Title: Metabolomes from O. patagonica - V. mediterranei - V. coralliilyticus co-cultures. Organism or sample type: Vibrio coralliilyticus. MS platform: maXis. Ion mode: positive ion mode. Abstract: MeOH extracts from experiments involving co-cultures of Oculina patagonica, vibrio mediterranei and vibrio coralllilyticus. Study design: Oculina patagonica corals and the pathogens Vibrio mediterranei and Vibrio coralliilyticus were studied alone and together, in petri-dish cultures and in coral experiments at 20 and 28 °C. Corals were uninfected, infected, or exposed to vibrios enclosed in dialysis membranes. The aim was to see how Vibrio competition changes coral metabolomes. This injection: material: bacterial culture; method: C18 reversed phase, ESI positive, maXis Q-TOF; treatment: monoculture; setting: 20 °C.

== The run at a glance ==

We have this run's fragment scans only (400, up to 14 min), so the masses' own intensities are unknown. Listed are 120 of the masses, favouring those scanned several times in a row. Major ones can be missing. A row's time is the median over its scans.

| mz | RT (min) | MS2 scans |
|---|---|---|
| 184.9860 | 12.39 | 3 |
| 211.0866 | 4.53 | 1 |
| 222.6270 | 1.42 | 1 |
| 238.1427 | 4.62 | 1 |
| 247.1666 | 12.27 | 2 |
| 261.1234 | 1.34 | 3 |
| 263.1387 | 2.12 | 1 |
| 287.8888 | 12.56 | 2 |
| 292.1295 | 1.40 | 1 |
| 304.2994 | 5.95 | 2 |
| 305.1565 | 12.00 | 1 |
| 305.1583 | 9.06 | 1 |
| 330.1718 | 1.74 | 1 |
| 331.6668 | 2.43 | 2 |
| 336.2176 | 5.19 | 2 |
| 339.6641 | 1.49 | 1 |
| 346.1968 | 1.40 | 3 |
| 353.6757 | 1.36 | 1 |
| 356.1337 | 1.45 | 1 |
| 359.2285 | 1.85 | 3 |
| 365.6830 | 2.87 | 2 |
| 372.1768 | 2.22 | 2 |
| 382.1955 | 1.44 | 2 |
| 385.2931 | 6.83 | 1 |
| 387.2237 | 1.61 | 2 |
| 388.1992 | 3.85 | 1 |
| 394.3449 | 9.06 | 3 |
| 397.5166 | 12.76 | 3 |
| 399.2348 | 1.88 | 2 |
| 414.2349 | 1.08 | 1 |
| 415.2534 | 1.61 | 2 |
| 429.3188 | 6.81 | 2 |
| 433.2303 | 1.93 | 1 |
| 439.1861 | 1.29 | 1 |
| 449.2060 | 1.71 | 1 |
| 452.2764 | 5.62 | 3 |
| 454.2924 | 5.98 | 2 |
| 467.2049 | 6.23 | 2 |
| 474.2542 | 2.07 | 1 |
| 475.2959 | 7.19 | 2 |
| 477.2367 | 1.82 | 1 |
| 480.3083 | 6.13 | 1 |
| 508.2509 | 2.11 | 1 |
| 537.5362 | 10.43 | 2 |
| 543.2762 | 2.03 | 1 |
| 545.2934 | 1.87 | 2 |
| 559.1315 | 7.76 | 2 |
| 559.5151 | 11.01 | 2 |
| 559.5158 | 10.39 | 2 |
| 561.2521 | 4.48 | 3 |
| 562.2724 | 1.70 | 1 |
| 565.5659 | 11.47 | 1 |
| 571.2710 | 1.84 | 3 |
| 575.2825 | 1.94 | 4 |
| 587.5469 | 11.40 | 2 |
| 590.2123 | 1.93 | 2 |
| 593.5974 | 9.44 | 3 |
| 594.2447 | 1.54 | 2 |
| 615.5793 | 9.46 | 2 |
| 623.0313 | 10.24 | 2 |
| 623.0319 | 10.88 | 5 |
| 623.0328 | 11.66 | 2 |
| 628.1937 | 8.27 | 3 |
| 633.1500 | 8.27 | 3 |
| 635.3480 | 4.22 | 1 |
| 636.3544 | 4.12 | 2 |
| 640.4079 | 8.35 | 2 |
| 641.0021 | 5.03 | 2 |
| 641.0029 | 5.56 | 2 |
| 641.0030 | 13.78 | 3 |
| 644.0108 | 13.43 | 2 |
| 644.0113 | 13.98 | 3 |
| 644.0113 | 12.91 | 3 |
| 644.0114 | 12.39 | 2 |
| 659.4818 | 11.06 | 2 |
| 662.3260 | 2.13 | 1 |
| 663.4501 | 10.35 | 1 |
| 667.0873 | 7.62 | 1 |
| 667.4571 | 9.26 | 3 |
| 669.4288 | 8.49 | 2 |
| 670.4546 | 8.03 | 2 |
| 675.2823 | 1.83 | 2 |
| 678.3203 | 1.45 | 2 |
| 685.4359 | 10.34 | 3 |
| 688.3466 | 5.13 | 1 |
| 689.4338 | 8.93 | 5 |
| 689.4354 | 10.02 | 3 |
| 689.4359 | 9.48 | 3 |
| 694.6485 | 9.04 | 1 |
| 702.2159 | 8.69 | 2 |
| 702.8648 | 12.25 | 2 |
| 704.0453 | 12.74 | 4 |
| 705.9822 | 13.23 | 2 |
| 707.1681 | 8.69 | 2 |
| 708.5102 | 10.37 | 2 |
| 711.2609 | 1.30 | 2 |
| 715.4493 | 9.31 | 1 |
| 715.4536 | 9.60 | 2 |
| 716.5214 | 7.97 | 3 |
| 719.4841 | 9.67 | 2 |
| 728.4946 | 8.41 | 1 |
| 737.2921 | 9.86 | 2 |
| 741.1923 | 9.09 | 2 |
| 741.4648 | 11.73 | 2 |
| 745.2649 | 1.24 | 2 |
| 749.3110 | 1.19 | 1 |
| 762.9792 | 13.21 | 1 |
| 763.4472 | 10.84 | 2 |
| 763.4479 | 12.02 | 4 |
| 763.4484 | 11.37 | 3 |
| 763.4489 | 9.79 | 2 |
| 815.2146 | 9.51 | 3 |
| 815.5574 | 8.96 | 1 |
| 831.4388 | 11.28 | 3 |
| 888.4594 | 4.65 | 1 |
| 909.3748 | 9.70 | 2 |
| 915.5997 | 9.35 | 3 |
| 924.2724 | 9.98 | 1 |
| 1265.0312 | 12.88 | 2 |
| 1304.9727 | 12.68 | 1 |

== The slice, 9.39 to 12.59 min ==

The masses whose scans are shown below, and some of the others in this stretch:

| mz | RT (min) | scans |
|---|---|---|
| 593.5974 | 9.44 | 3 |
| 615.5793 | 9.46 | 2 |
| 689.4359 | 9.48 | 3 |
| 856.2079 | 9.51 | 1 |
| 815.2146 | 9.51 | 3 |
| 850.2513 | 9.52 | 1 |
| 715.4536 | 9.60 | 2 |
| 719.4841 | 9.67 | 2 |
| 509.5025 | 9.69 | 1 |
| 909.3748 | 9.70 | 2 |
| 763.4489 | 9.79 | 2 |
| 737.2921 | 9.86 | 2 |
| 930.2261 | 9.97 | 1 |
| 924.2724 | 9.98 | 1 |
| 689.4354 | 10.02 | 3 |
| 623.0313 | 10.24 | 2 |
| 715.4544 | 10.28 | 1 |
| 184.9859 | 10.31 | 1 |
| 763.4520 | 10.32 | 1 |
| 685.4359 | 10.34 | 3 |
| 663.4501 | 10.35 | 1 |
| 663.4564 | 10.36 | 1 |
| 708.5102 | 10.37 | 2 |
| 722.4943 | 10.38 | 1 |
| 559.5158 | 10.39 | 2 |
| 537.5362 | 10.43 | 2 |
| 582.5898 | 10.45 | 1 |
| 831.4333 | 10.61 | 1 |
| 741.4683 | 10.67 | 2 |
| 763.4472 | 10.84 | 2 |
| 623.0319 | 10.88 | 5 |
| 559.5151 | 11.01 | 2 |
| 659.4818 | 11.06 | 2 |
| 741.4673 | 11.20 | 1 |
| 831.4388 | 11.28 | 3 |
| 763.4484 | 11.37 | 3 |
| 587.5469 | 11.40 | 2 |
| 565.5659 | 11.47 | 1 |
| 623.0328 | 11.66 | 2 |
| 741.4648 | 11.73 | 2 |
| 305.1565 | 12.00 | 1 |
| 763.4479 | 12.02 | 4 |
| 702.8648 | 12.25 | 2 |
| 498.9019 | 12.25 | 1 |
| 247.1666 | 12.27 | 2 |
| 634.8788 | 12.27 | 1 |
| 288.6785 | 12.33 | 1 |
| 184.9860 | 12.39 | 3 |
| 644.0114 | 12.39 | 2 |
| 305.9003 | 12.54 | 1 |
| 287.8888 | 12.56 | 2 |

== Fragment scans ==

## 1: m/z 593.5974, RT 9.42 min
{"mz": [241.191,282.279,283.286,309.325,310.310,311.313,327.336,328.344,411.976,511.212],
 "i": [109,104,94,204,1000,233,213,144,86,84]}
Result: Likely CCCCCCCCCCCCCCCCCC(=O)NCCNC(=O)CCCCCCCCCCCCCCCCC or a close isomer (C38H76N2O2, [M+H]+).
Annotated peaks: m/z 327.336 C20H43N2O+; m/z 310.310 C20H40NO+; m/z 309.325 C20H41N2+; m/z 282.279 C18H36NO+; m/z 241.191 C13H25N2O2+

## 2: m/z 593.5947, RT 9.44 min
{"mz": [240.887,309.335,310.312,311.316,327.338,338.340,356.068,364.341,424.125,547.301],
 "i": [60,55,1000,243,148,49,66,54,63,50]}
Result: Best ion formula, uncertain: C38H77N2O2+.
Structure candidates for C38H76N2O2 [M+H]+, most likely first: CCCCCCCCCCCCCCCCCC(=O)NCCNC(=O)CCCCCCCCCCCCCCCCC: 44%; not listed: 56%
Annotated peaks: m/z 338.340 C22H44NO+; m/z 327.338 C20H43N2O+; m/z 310.312 C20H40NO+

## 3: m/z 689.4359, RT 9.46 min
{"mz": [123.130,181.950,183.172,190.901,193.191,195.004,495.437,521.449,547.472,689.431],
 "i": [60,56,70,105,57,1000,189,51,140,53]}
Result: Likely formula C34H67O10P ([M+Na]+, ion C34H67NaO10P+).
Annotated peaks: m/z 689.431 precursor; m/z 547.472 C33H64NaO4+

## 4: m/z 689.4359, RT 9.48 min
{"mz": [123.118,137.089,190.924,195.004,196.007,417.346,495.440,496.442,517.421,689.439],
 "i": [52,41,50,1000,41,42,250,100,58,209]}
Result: Likely formula C34H67O10P ([M+Na]+, ion C34H67NaO10P+).
Annotated peaks: m/z 689.439 precursor; m/z 195.004 C3H9NaO6P+; m/z 123.118 C9H15+

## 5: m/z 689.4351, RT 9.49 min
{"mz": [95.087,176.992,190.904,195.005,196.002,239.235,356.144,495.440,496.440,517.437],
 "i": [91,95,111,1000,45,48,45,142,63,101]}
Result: Best ion formula, uncertain: C34H67NaO10P+.
Annotated peaks: m/z 517.437 C30H62O4P+; m/z 176.992 C3H7NaO5P+; m/z 95.087 C7H11+

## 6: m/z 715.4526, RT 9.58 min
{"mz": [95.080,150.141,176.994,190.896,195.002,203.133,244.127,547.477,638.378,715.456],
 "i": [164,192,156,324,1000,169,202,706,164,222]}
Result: Best ion formula, uncertain: C36H69NaO10P+.
Annotated peaks: m/z 715.456 precursor; m/z 547.477 C35H63O4+; m/z 195.002 C3H9NaO6P+

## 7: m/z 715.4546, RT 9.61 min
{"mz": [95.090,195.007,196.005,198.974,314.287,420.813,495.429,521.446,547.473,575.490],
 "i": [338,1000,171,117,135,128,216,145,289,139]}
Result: Best ion formula, uncertain: C36H69NaO10P+.

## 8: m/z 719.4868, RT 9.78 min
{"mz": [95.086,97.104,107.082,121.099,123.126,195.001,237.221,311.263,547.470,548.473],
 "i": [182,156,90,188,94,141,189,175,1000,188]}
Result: Likely formula C38H71O10P ([M+H]+, ion C38H72O10P+). Class: Glycerophospholipids.
Annotated peaks: m/z 547.470 C35H63O4+; m/z 237.221 C16H29O+; m/z 95.086 C7H11+

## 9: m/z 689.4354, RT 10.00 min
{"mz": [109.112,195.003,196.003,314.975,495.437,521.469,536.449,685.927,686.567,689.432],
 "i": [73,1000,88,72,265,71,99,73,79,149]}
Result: Best ion formula, uncertain: C34H67NaO10P+.
Annotated peaks: m/z 689.432 precursor; m/z 521.469 C30H66O4P+; m/z 195.003 C3H9NaO6P+

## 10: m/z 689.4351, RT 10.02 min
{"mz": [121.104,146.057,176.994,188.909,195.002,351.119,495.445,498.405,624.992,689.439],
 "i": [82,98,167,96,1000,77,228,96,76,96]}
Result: Best ion formula, uncertain: C34H67NaO10P+.
Annotated peaks: m/z 689.439 precursor; m/z 495.445 C31H59O4+; m/z 195.002 C3H9NaO6P+

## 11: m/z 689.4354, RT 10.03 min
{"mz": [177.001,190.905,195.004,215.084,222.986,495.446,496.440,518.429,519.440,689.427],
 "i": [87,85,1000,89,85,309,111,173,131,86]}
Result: Best ion formula, uncertain: C34H67NaO10P+. Class: Glycerophospholipids.

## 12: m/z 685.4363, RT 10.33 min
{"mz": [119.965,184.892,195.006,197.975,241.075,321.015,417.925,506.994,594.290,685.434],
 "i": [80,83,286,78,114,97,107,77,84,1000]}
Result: Ion formula C42H63NaO4P+; adduct and structure open. Another ion of the same compound would help confirm this.

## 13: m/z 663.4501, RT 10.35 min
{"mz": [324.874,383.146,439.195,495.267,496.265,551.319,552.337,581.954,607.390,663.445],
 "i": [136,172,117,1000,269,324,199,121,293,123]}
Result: Ion formula C42H64O4P+; adduct and structure open.
Structure candidates for C42H63O4P [M+H]+, most likely first: Tris(2,4-di-tert-butylphenyl)phosphate, CC(C)(C)c1ccc(OP(=O)(Oc2ccc(C(C)(C)C)cc2C(C)(C)C)Oc2ccc(C(C)(C)C)cc2C(C)(C)C)c(C(C)(C)C)c1: 15%; not listed: 85%
Annotated peaks: m/z 607.390 C38H56O4P+ loss of C4H8; m/z 495.267 C30H40O4P+

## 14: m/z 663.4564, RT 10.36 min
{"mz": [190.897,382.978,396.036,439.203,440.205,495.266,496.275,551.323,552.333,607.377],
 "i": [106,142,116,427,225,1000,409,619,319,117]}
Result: Tentatively Tris(2,4-di-tert-butylphenyl)phosphate, CC(C)(C)c1ccc(OP(=O)(Oc2ccc(C(C)(C)C)cc2C(C)(C)C)Oc2ccc(C(C)(C)C)cc2C(C)(C)C)c(C(C)(C)C)c1 or a related isomer (C42H63O4P, [M+H]+).
Structure candidates for C42H63O4P [M+H]+, most likely first: Tris(2,4-di-tert-butylphenyl)phosphate, CC(C)(C)c1ccc(OP(=O)(Oc2ccc(C(C)(C)C)cc2C(C)(C)C)Oc2ccc(C(C)(C)C)cc2C(C)(C)C)c(C(C)(C)C)c1: 43%; tris(2,3-ditert-butylphenyl) phosphate, CC(C)(C)c1cccc(OP(=O)(Oc2cccc(C(C)(C)C)c2C(C)(C)C)Oc2cccc(C(C)(C)C)c2C(C)(C)C)c1C(C)(C)C: 5%; tris(2,5-ditert-butylphenyl) phosphate, CC(C)(C)c1ccc(C(C)(C)C)c(OP(=O)(Oc2cc(C(C)(C)C)ccc2C(C)(C)C)Oc2cc(C(C)(C)C)ccc2C(C)(C)C)c1: 3%; not listed: 49%
Annotated peaks: m/z 495.266 C30H40O4P+; m/z 439.203 C26H32O4P+

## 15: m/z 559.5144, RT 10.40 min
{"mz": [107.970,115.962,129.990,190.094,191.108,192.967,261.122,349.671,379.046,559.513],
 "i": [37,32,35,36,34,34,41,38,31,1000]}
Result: Best ion formula, uncertain: C34H68N2NaO2+. Another ion of the same compound would help confirm this.

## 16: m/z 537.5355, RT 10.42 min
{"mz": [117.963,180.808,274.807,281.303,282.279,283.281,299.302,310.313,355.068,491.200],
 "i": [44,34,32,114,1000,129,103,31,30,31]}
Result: Tentatively N-[2-(hexadecanoylamino)ethyl]hexadecanamide, CCCCCCCCCCCCCCCC(=O)NCCNC(=O)CCCCCCCCCCCCCCC or a related isomer (C34H68N2O2, [M+H]+). A better scan would help confirm this.
Annotated peaks: m/z 282.279 C18H36NO+

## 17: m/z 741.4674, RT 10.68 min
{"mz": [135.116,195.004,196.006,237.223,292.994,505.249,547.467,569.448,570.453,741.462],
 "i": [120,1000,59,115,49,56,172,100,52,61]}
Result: Best ion formula, uncertain: C38H71NaO10P+.
Annotated peaks: m/z 741.462 precursor; m/z 237.223 C16H29O+

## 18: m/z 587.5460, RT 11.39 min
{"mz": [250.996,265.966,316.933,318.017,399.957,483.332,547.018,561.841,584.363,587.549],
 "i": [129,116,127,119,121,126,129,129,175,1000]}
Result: Best ion formula, uncertain: C36H72N2NaO2+. Another ion of the same compound would help confirm this. Some main peaks are unassigned, so the spectrum may be mixed.

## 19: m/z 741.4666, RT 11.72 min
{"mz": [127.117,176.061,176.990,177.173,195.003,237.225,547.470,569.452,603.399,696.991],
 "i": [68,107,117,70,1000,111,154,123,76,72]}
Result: Best ion formula, uncertain: C38H71NaO10P+.
Annotated peaks: m/z 195.003 C3H9NaO6P+

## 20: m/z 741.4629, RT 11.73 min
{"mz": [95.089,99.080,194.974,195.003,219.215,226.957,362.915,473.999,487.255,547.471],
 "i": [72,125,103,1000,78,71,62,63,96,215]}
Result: Best ion formula, uncertain: C38H71NaO10P+.
Annotated peaks: m/z 195.003 C3H9NaO6P+; m/z 99.080 C6H11O+

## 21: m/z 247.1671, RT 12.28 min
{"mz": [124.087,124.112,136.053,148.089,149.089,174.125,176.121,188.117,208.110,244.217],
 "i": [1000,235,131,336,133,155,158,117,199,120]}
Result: Ion formula C12H19N6+; adduct and structure open. A better scan would help confirm this.

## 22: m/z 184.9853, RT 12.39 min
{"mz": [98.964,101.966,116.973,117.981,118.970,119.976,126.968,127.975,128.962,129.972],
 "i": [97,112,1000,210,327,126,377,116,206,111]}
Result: Reads as inorganic or metal-containing ion.

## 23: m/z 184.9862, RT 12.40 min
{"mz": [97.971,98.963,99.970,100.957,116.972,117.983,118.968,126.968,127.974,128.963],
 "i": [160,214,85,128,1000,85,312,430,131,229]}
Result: Reads as inorganic or metal-containing ion.

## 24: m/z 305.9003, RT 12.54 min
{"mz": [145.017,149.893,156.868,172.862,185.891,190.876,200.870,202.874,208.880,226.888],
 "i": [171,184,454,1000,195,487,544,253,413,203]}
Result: Best ion formula, uncertain: C4H7Cl2KNO6S+. Another ion of the same compound would help confirm this.
Annotated peaks: m/z 208.880 C3Cl2KO4+; m/z 202.874 CH2Cl2KO3S+; m/z 172.862 Cl2KO2S+; m/z 156.868 Cl2KOS+

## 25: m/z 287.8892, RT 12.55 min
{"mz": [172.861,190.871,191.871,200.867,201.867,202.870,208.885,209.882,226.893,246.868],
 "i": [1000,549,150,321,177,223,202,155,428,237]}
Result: Best ion formula, uncertain: C4H5Cl2KNO5S+. A better scan would help confirm this.

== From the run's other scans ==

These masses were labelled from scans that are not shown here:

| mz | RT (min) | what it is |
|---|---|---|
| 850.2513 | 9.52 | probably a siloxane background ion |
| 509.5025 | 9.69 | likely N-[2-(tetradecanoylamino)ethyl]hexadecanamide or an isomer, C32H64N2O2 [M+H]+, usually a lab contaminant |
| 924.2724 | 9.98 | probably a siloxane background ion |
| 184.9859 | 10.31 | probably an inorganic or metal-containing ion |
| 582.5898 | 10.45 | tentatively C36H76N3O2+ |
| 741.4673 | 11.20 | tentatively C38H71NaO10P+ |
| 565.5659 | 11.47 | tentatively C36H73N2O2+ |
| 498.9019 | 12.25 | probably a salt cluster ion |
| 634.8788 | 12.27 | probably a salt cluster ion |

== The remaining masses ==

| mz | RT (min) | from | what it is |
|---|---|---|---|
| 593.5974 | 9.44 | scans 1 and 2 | likely CCCCCCCCCCCCCCCCCC(=O)NCCNC(=O)CCCCCCCCCCCCCCCCC or an isomer, C38H76N2O2 [M+H]+, usually a lab contaminant |
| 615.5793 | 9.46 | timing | probably [M+Na]+ of the molecule that gives 593.5974 (C38H76N2O2), usually a lab contaminant |
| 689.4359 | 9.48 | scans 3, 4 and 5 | probably C34H67O10P [M+Na]+ |
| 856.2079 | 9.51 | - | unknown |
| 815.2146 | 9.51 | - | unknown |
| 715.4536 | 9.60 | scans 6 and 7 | tentatively C36H69NaO10P+ |
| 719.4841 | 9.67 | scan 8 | probably C38H71O10P [M+H]+ |
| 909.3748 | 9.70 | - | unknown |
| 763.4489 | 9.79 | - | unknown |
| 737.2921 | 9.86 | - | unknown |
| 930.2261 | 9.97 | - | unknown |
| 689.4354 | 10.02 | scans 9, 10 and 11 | tentatively C34H67NaO10P+ |
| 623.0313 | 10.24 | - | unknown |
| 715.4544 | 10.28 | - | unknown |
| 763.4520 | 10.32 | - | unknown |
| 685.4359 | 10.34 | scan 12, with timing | probably [M+Na]+ of the molecule that gives 663.4564 (tentatively Tris(2,4-di-tert-butylphenyl)phosphate or an isomer), usually a lab contaminant |
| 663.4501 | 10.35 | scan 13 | C42H64O4P+ |
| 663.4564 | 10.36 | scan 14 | tentatively Tris(2,4-di-tert-butylphenyl)phosphate or an isomer, C42H63O4P [M+H]+, usually a lab contaminant |
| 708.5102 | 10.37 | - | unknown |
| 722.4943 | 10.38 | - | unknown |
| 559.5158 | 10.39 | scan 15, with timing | probably [M+Na]+ of the molecule that gives 537.5362 (tentatively N-[2-(hexadecanoylamino)ethyl]hexadecanamide or an isomer), usually a lab contaminant |
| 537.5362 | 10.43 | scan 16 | tentatively N-[2-(hexadecanoylamino)ethyl]hexadecanamide or an isomer, C34H68N2O2 [M+H]+, usually a lab contaminant |
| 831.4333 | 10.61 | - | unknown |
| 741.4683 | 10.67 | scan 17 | tentatively C38H71NaO10P+ |
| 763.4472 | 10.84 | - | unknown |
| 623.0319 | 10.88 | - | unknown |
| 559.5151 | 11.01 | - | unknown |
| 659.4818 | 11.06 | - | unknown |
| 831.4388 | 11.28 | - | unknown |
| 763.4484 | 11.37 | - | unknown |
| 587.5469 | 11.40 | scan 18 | tentatively C36H72N2NaO2+ (the spectrum may be mixed) |
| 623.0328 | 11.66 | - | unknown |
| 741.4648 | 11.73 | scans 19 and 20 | tentatively C38H71NaO10P+ |
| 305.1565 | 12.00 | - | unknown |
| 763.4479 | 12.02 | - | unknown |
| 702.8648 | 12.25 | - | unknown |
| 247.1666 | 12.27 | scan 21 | probably C12H19N6+ |
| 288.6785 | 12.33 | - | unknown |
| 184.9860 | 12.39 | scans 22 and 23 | probably an inorganic or metal-containing ion |
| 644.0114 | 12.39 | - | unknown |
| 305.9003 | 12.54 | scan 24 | tentatively C4H7Cl2KNO6S+ |
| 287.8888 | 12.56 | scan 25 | tentatively C4H5Cl2KNO5S+ |

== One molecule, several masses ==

- At 9.44 min, 2 masses probably come from one molecule, likely CCCCCCCCCCCCCCCCCC(=O)NCCNC(=O)CCCCCCCCCCCCCCCCC or an isomer (C38H76N2O2), usually a lab contaminant: 593.5974 [M+H]+ and 615.5793 [M+Na]+.
- At 10.36 min, 2 masses probably come from one molecule, tentatively Tris(2,4-di-tert-butylphenyl)phosphate or an isomer (C42H63O4P), usually a lab contaminant: 663.4564 [M+H]+ and 685.4359 [M+Na]+.
- At 10.43 min, 2 masses probably come from one molecule, tentatively N-[2-(hexadecanoylamino)ethyl]hexadecanamide or an isomer (C34H68N2O2), usually a lab contaminant: 537.5362 [M+H]+ and 559.5158 [M+Na]+.